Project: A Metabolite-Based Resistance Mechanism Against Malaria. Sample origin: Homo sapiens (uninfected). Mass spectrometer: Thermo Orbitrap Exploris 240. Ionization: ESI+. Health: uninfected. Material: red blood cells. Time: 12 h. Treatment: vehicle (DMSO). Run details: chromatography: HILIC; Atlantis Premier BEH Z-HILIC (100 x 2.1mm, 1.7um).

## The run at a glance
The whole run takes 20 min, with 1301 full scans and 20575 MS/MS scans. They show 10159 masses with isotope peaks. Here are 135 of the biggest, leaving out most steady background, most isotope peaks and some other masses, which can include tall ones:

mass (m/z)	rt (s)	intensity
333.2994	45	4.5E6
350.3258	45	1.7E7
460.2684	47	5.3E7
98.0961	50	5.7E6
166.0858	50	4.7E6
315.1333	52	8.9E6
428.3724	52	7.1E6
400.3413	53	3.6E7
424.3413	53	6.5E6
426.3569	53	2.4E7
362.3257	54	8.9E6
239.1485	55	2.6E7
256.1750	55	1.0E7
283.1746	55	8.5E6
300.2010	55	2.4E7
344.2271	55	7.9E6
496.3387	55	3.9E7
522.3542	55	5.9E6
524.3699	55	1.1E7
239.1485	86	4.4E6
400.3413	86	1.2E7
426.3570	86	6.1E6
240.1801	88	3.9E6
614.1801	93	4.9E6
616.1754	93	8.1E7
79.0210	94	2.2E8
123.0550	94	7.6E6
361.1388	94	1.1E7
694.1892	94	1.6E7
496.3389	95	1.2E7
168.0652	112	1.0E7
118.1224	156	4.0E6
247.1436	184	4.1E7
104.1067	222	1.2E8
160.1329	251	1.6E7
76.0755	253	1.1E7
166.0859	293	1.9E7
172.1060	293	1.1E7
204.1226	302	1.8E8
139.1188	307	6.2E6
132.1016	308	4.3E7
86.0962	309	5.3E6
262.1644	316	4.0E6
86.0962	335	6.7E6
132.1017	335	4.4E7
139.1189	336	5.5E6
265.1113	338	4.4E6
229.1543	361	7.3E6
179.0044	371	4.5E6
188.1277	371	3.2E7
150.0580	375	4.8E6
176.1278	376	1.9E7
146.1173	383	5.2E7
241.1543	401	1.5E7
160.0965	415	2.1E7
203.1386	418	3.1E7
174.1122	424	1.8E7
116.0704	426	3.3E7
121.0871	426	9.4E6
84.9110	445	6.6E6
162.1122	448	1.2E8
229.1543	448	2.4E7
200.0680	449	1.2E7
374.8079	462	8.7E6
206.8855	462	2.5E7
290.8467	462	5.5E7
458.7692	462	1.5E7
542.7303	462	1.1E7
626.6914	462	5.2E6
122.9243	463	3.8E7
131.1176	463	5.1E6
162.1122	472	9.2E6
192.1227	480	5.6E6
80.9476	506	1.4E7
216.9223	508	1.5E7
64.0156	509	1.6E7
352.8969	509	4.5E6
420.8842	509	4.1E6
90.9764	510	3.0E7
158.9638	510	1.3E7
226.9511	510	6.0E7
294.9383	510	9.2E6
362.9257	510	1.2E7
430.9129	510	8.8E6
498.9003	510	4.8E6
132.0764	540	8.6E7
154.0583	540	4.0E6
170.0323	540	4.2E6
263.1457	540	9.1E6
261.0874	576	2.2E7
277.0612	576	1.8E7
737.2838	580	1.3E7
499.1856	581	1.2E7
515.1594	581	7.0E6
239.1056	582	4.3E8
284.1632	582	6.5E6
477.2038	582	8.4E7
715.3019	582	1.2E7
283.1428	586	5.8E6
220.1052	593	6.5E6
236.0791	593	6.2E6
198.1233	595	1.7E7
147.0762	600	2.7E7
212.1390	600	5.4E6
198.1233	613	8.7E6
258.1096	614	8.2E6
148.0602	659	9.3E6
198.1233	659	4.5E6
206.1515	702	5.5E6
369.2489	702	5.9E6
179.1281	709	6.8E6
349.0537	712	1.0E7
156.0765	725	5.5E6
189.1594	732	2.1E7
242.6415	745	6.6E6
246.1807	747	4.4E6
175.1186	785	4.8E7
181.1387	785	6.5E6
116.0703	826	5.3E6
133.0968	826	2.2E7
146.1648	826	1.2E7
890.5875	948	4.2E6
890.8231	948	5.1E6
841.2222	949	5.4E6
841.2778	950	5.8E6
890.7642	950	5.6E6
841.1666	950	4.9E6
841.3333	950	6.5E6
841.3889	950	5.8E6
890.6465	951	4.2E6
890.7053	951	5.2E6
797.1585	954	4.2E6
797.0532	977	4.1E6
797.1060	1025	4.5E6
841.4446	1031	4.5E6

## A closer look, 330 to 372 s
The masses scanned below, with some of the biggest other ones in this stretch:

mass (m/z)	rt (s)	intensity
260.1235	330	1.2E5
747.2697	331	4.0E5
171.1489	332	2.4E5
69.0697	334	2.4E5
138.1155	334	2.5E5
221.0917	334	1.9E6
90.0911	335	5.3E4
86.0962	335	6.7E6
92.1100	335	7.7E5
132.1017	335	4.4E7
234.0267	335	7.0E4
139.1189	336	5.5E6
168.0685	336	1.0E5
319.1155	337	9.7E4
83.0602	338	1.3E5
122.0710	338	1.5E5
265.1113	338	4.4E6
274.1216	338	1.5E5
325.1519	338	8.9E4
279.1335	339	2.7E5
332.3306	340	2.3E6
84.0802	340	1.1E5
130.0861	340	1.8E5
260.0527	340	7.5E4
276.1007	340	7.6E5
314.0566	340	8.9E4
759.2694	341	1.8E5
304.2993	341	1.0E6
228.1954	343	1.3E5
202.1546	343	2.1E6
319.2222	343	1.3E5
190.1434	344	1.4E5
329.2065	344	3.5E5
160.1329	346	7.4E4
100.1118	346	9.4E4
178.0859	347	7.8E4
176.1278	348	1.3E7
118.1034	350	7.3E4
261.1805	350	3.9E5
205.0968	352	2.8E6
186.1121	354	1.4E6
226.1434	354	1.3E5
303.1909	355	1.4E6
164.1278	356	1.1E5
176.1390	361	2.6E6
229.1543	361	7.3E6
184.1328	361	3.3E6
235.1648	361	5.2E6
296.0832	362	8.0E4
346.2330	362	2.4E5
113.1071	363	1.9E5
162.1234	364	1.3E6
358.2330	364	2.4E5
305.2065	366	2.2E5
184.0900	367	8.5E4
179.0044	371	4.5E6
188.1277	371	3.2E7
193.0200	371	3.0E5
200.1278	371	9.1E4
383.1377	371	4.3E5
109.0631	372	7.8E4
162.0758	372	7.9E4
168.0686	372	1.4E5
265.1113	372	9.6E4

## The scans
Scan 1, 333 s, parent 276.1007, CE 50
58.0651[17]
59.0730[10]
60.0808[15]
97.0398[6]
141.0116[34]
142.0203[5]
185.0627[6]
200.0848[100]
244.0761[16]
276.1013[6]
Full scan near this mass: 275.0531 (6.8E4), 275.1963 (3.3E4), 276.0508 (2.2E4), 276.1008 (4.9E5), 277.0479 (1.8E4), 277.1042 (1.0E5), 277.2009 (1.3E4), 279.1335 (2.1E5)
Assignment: C10H18N3O4S+ fits the precursor's mass; [M+H]+ of C10H17N3O4S. Structure not assigned.
Peaks: m/z 58.0651 C3H8N+ | m/z 60.0808 C3H10N+ | m/z 97.0398 C4H5N2O+ | m/z 141.0116 C5H5N2OS+ | m/z 185.0627 C9H13O2S+ loss of CH5N3O2 | m/z 200.0848 C8H14N3OS+ loss of C2H4O3 | m/z 276.1013 C10H18N3O4S+ precursor

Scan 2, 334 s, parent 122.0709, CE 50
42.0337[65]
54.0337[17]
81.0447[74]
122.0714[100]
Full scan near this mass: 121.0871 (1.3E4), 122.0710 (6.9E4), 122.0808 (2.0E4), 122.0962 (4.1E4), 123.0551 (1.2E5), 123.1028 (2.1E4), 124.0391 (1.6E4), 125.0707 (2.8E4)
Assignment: Composition C6H8N3+; not identified further. Estimated probability 1.00.
Peaks: m/z 42.0337 C2H4N+ loss of C4H4N2 | m/z 54.0337 C3H4N+ loss of C3H4N2 | m/z 81.0447 C4H5N2+ loss of C2H3N | m/z 122.0714 C6H8N3+ precursor

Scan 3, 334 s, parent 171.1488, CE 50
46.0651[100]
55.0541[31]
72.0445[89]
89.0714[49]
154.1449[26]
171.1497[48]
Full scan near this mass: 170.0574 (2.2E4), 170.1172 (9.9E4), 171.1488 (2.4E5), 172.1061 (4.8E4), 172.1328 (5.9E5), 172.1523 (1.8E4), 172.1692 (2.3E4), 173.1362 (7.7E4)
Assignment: Ion C9H19N2O+, likely [M+H]+ of C9H18N2O; structure open. Estimated probability 0.99. Class: Organic carbonic acids and derivatives.
Candidates for C9H18N2O [M+H]+, with the chance of each: 0.31 3-Cyclohexyl-1,1-dimethylurea, CN(C)C(=O)NC1CCCCC1 | 0.69 not listed
Peaks: m/z 46.0651 C2H8N+ | m/z 55.0541 C4H7+ | m/z 72.0445 C3H6NO+ loss of C6H13N | m/z 89.0714 C3H9N2O+ loss of C6H10 | m/z 171.1497 C9H19N2O+ precursor

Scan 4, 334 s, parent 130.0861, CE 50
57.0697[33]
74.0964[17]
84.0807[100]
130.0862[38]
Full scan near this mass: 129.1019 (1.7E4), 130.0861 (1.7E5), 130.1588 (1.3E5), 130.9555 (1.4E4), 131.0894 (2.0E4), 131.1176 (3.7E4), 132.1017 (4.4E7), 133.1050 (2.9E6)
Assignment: Ion C6H12NO2+, likely [M+H]+ of C6H11NO2; structure open. Estimated probability 1.00.
Peaks: m/z 57.0697 C4H9+ loss of C2H3NO2 | m/z 74.0964 C4H12N+ loss of C2O2 | m/z 84.0807 C5H10N+ loss of CH2O2 | m/z 130.0862 C6H12NO2+ precursor

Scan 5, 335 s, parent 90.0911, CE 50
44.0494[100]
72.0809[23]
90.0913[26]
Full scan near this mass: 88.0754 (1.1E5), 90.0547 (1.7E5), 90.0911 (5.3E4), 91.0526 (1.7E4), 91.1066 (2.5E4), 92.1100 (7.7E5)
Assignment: Ion C4H12NO+, likely [M+H]+ of C4H11NO; structure open. Estimated probability 0.99.
Candidates for C4H11NO [M+H]+, with the chance of each: 0.38 Dimethylethanolamine, CN(C)CCO | 0.12 2-(ethylamino)ethanol, CCNCCO | 0.04 3-(methylamino)propan-1-ol, CNCCCO | 0.46 not listed
Peaks: m/z 44.0494 C2H6N+ loss of C2H6O | m/z 72.0809 C4H10N+ loss of H2O | m/z 90.0913 C4H12NO+ precursor

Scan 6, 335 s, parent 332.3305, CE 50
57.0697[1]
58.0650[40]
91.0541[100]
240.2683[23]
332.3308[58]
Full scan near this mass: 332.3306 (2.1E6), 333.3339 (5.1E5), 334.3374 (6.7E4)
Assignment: [M]+ of C23H42N: Benzyl-dimethyl-tetradecylammonium, CCCCCCCCCCCCCC[N+](C)(C)Cc1ccccc1, or an isomer much like it. Estimated probability 0.97. Class: Benzene and substituted derivatives.
Peaks: m/z 58.0650 C3H8N+ | m/z 91.0541 C7H7+ | m/z 240.2683 C16H34N+ loss of C7H8 | m/z 332.3308 C23H42N+ precursor

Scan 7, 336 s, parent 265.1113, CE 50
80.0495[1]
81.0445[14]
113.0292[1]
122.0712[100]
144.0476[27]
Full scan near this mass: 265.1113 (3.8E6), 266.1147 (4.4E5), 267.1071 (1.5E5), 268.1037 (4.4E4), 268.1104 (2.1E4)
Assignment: Composition C12H17N4OS+; not identified further. Estimated probability 1.00.
Peaks: m/z 81.0445 C4H5N2+ | m/z 122.0712 C6H8N3+ | m/z 144.0476 C6H10NOS+

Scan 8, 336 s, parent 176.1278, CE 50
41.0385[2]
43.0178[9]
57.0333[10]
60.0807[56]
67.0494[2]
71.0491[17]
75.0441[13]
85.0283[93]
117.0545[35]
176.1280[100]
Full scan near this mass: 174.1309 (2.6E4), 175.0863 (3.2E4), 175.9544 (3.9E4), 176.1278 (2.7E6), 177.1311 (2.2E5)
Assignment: Composition C8H18NO3+; not identified further. Estimated probability 1.00.
Peaks: m/z 43.0178 C2H3O+ | m/z 57.0333 C3H5O+ | m/z 60.0807 C3H10N+ | m/z 71.0491 C4H7O+ | m/z 75.0441 C3H7O2+ | m/z 85.0283 C4H5O2+ | m/z 117.0545 C5H9O3+ loss of C3H9N | m/z 176.1280 C8H18NO3+ precursor

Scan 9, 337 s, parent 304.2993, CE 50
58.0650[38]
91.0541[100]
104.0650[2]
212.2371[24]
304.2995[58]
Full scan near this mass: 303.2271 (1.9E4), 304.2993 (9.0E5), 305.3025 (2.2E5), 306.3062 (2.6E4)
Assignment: [M]+ of C21H38N: Benzododecinium, CCCCCCCCCCCC[N+](C)(C)Cc1ccccc1, or an isomer much like it. Estimated probability 0.97. Class: Benzene and substituted derivatives.
Peaks: m/z 58.0650 C3H8N+ | m/z 91.0541 C7H7+ | m/z 212.2371 C14H30N+ loss of C7H8 | m/z 304.2995 C21H38N+ precursor

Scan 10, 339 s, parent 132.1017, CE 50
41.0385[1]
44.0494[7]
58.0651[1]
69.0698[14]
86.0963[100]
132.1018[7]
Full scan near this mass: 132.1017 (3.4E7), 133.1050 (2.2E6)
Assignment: Composition C6H14NO2+; not identified further. Estimated probability 1.00.
Peaks: m/z 44.0494 C2H6N+ loss of C4H8O2 | m/z 69.0698 C5H9+ loss of CH5NO2 | m/z 86.0963 C5H12N+ loss of CH2O2 | m/z 132.1018 C6H14NO2+ precursor

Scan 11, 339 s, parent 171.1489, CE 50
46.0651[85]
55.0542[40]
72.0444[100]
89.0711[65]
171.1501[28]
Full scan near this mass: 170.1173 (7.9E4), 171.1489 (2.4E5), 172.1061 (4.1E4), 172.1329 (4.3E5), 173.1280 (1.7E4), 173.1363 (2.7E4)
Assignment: Best structure, with high confidence: 3-Cyclohexyl-1,1-dimethylurea, CN(C)C(=O)NC1CCCCC1 (C9H18N2O, [M+H]+). Estimated probability 0.92. Class: Organic carbonic acids and derivatives.
Candidates for C9H18N2O [M+H]+, with the chance of each: 0.92 3-Cyclohexyl-1,1-dimethylurea, CN(C)C(=O)NC1CCCCC1 | 0.08 not listed
Peaks: m/z 46.0651 C2H8N+ | m/z 55.0542 C4H7+ | m/z 72.0444 C3H6NO+ loss of C6H13N | m/z 89.0711 C3H9N2O+ loss of C6H10 | m/z 171.1501 C9H19N2O+ precursor

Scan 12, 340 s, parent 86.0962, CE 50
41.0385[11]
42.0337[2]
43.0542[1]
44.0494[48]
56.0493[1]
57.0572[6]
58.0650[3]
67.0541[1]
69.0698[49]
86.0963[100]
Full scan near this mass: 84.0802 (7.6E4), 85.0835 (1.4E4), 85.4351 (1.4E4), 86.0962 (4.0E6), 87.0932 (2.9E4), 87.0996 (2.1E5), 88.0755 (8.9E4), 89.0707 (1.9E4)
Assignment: Appears at about the same time as scan 10, whose fragments include this mass, so it may be a piece formed before the scan. From this scan alone: Composition C5H12N+; not identified further. Possibly formed in the source. Estimated probability 1.00.
Peaks: m/z 41.0385 C3H5+ loss of C2H7N | m/z 44.0494 C2H6N+ loss of C3H6 | m/z 58.0650 C3H8N+ loss of C2H4 | m/z 69.0698 C5H9+ loss of NH3 | m/z 86.0963 C5H12N+ precursor

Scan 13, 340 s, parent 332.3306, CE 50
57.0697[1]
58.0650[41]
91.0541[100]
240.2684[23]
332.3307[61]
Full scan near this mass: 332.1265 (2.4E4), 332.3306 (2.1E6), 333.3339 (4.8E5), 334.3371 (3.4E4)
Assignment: [M]+ of C23H42N: Benzyl-dimethyl-tetradecylammonium, CCCCCCCCCCCCCC[N+](C)(C)Cc1ccccc1, or an isomer much like it. Estimated probability 0.97.
Peaks: m/z 58.0650 C3H8N+ | m/z 91.0541 C7H7+ | m/z 240.2684 C16H34N+ loss of C7H8 | m/z 332.3307 C23H42N+ precursor

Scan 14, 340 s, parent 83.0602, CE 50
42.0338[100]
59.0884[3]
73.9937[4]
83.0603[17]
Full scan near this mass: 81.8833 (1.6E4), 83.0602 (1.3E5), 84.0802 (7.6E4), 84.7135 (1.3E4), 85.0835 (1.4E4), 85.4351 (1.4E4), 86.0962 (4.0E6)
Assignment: Composition C4H7N2+; not identified further. Estimated probability 1.00.
Peaks: m/z 42.0338 C2H4N+ loss of C2H3N | m/z 83.0603 C4H7N2+ precursor

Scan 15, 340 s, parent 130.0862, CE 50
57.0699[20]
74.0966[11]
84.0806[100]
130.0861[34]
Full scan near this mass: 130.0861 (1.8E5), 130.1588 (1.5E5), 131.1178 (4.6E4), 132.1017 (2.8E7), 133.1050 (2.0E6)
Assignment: Ion C6H12NO2+, likely [M+H]+ of C6H11NO2; structure open. Estimated probability 1.00.
Peaks: m/z 57.0699 C4H9+ loss of C2H3NO2 | m/z 74.0966 C4H12N+ loss of C2O2 | m/z 84.0806 C5H10N+ loss of CH2O2 | m/z 130.0861 C6H12NO2+ precursor

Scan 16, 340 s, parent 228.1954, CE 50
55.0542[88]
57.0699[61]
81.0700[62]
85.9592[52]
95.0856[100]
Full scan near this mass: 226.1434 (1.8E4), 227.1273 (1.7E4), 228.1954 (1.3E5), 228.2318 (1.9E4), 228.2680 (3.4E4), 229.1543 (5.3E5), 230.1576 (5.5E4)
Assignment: Composition C13H26NO2+; not identified further. Estimated probability 1.00.
Peaks: m/z 55.0542 C4H7+ | m/z 57.0699 C4H9+ | m/z 81.0700 C6H9+ | m/z 95.0856 C7H11+

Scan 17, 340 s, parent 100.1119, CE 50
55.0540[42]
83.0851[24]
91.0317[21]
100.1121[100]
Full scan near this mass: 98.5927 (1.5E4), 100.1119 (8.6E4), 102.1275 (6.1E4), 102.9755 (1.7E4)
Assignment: Composition C6H14N+; not identified further. Estimated probability 1.00.
Peaks: m/z 55.0540 C4H7+ loss of C2H7N | m/z 83.0851 C6H11+ loss of NH3 | m/z 100.1121 C6H14N+ precursor

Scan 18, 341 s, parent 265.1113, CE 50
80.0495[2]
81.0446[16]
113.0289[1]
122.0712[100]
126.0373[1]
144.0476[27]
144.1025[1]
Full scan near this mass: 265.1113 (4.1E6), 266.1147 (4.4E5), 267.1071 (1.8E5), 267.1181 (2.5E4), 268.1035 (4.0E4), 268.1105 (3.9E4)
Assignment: [M]+ of Thiamine (C12H17N4OS); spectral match. Cc1ncc(C[n+]2csc(CCO)c2C)c(=N)[nH]1.
Peaks: m/z 80.0495 C5H6N+ | m/z 81.0446 C4H5N2+ | m/z 122.0712 C6H8N3+ from *Cc1cnc(C)[nH]c1=N | m/z 126.0373 C6H8NS+ | m/z 144.0476 C6H10NOS+

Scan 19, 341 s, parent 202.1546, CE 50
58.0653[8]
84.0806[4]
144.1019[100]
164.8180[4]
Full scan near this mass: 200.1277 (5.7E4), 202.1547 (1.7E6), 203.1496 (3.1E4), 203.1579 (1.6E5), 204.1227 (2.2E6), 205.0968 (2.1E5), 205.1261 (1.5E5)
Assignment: Composition C9H20N3O2+; not identified further. Estimated probability 0.97.
Peaks: m/z 58.0653 C3H8N+ | m/z 84.0806 C5H10N+ | m/z 144.1019 C7H14NO2+ loss of C2H6N2

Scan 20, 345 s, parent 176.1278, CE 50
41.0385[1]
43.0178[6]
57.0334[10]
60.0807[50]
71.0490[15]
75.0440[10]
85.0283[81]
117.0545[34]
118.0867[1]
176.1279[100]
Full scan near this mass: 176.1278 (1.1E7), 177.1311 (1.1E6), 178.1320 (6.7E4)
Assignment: Composition C8H18NO3+; not identified further. Estimated probability 1.00.
Peaks: m/z 43.0178 C2H3O+ | m/z 57.0334 C3H5O+ | m/z 60.0807 C3H10N+ | m/z 71.0490 C4H7O+ | m/z 75.0440 C3H7O2+ | m/z 85.0283 C4H5O2+ | m/z 117.0545 C5H9O3+ loss of C3H9N | m/z 176.1279 C8H18NO3+ precursor

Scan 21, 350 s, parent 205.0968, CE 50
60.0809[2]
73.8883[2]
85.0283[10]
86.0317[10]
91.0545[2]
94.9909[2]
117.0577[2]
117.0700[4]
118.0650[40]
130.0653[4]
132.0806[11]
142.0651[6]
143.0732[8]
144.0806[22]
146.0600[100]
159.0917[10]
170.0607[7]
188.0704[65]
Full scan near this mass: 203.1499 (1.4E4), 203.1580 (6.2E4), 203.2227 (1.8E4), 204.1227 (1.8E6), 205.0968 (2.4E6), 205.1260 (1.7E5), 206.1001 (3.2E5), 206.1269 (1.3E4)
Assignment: [M+H]+, C11H12N2O2, NC(Cc1c[nH]c2ccccc12)C(=O)O, Tryptophan [level 2].
Peaks: m/z 91.0545 C7H7+ | m/z 117.0700 C9H9+ loss of C2H4N2O2 | m/z 118.0650 C8H8N+ from *c1c[nH]c2ccccc12 | m/z 130.0653 C9H8N+ indolylmethyl (quinolinium) | m/z 132.0806 C9H10N+ from *Cc1c[nH]c2ccccc12 | m/z 142.0651 C10H8N+ loss of CH5NO2 | m/z 144.0806 C10H10N+ loss of CH3NO2 | m/z 146.0600 C9H8NO+ loss of C2H5NO | m/z 159.0917 C10H11N2+ tryptophan immonium | m/z 170.0607 C11H8NO+ loss of H2O + NH3 | m/z 188.0704 C11H10NO2+ loss of NH3

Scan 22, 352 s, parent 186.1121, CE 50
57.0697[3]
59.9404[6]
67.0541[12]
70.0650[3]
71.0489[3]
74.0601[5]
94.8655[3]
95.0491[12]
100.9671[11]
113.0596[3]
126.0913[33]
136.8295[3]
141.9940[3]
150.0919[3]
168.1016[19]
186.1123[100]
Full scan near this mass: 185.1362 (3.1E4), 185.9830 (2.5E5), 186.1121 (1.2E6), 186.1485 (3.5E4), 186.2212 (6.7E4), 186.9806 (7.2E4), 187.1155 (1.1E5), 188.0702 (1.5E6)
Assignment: Composition C9H16NO3+; not identified further. Estimated probability 1.00.
Peaks: m/z 57.0697 C4H9+ | m/z 67.0541 C5H7+ | m/z 70.0650 C4H8N+ | m/z 71.0489 C4H7O+ | m/z 74.0601 C3H8NO+ | m/z 95.0491 C6H7O+ loss of C3H9NO2 | m/z 113.0596 C6H9O2+ loss of C3H7NO | m/z 126.0913 C7H12NO+ loss of C2H4O2 | m/z 150.0919 C9H12NO+ loss of 2 H2O | m/z 168.1016 C9H14NO2+ loss of H2O | m/z 186.1123 C9H16NO3+ precursor

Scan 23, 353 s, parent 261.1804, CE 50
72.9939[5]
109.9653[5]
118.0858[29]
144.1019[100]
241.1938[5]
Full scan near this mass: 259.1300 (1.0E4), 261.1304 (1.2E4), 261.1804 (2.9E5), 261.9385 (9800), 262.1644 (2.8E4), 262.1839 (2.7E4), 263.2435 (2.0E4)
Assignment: Composition C12H25N2O4+; not identified further. Estimated probability 0.97. Class: Carboxylic acids and derivatives.
Peaks: m/z 118.0858 C5H12NO2+ | m/z 144.1019 C7H14NO2+

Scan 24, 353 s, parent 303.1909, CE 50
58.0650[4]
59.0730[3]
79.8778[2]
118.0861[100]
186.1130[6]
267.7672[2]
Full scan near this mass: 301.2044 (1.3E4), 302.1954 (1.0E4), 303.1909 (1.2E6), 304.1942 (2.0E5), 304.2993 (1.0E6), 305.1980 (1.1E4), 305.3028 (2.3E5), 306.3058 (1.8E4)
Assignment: Composition C14H27N2O5+; not identified further. Estimated probability 0.99.
Peaks: m/z 118.0861 C5H12NO2+ | m/z 186.1130 C9H16NO3+

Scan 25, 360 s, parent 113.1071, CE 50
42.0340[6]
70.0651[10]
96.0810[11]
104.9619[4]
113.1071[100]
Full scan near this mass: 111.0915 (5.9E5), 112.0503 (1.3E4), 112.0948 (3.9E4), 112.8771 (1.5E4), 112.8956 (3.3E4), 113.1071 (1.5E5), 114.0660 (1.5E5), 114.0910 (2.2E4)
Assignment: Ion C6H13N2+, likely [M+H]+ of C6H12N2; structure open. Estimated probability 0.91.
Peaks: m/z 42.0340 C2H4N+ loss of C4H9N | m/z 70.0651 C4H8N+ loss of C2H5N | m/z 96.0810 C6H10N+ loss of NH3 | m/z 113.1071 C6H13N2+ precursor

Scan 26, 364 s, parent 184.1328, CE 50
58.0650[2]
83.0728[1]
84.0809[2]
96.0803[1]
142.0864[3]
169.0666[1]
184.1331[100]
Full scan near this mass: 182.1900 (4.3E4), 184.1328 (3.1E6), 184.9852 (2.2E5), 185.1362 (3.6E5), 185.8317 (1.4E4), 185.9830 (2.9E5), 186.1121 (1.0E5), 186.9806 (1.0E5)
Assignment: Composition C10H18NO2+; not identified further. Estimated probability 0.98.
Peaks: m/z 58.0650 C3H8N+ | m/z 84.0809 C5H10N+ | m/z 96.0803 C6H10N+ loss of C4H8O2 | m/z 142.0864 C7H12NO2+ loss of C3H6 | m/z 184.1331 C10H18NO2+ precursor

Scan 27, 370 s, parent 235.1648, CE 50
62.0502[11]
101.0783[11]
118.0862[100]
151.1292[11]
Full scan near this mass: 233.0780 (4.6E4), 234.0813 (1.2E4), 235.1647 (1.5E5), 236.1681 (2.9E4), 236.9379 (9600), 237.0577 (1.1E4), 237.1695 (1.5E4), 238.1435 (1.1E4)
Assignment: Composition C10H23N2O4+; not identified further. Estimated probability 0.92. Class: Carboxylic acids and derivatives.
Peaks: m/z 118.0862 C5H12NO2+

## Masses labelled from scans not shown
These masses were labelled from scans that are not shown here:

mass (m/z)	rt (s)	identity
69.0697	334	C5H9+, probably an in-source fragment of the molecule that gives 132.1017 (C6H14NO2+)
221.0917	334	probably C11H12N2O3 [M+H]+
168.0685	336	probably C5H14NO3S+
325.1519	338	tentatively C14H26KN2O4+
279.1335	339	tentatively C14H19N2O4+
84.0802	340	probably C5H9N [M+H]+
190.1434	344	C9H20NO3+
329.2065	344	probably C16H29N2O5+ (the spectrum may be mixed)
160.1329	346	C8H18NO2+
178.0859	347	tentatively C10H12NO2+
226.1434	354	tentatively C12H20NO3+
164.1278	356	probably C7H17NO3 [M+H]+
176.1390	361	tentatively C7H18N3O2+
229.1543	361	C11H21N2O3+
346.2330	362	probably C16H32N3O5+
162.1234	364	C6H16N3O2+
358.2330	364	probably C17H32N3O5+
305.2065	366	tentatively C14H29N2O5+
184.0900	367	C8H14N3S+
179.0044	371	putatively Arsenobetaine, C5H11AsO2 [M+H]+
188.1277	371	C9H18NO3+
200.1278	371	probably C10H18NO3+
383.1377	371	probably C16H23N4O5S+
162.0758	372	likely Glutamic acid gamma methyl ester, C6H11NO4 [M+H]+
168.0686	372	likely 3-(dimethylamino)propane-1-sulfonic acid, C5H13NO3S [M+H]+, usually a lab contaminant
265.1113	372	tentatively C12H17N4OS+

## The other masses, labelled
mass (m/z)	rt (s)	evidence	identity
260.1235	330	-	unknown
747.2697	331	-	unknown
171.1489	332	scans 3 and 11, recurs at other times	3-Cyclohexyl-1,1-dimethylurea, C9H18N2O [M+H]+ (perhaps background, or a peak's tail)
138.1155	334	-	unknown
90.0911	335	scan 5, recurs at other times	probably C4H11NO [M+H]+ (perhaps background, or a peak's tail)
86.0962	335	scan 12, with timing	C5H12N+, probably an in-source fragment of the molecule that gives 132.1017 (C6H14NO2+)
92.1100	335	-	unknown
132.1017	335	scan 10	C6H14NO2+
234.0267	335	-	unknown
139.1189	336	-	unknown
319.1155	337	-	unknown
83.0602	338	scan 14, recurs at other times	C4H7N2+ (perhaps background, or a peak's tail)
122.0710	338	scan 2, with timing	C6H8N3+, probably an in-source fragment of the molecule that gives 265.1113 (putatively Thiamine)
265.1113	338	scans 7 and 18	putatively Thiamine, C12H17N4OS [M]+
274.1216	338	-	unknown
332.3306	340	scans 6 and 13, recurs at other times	Benzyl-dimethyl-tetradecylammonium or an isomer, C23H42N [M]+, usually a lab contaminant (perhaps background, or a peak's tail)
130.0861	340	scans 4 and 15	probably C6H11NO2 [M+H]+
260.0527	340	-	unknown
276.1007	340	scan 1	probably C10H17N3O4S [M+H]+
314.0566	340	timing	probably [M+K]+ of the molecule that gives 276.1007 (C10H17N3O4S)
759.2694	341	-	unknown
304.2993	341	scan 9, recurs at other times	Benzododecinium or an isomer, C21H38N [M]+, usually a lab contaminant (perhaps background, or a peak's tail)
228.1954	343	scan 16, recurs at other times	C13H26NO2+ (perhaps background, or a peak's tail)
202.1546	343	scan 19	C9H20N3O2+
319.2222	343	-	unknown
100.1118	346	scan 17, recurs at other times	C6H14N+ (perhaps background, or a peak's tail)
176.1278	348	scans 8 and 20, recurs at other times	C8H18NO3+ (perhaps background, or a peak's tail)
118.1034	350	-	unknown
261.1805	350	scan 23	C12H25N2O4+
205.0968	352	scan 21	putatively Tryptophan, C11H12N2O2 [M+H]+
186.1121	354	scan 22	C9H16NO3+
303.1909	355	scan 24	C14H27N2O5+
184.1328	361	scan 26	C10H18NO2+
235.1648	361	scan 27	C10H23N2O4+
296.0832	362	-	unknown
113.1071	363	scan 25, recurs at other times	probably C6H12N2 [M+H]+ (perhaps background, or a peak's tail)
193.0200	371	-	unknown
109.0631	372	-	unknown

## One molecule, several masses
- At 338 s, 2 masses probably come from one molecule, putatively Thiamine (C12H17N4OS): 265.1113 [M]+ and 122.0710 fragment.
- At 340 s, 2 masses probably come from one molecule, C10H17N3O4S: 276.1007 [M+H]+ and 314.0566 [M+K]+.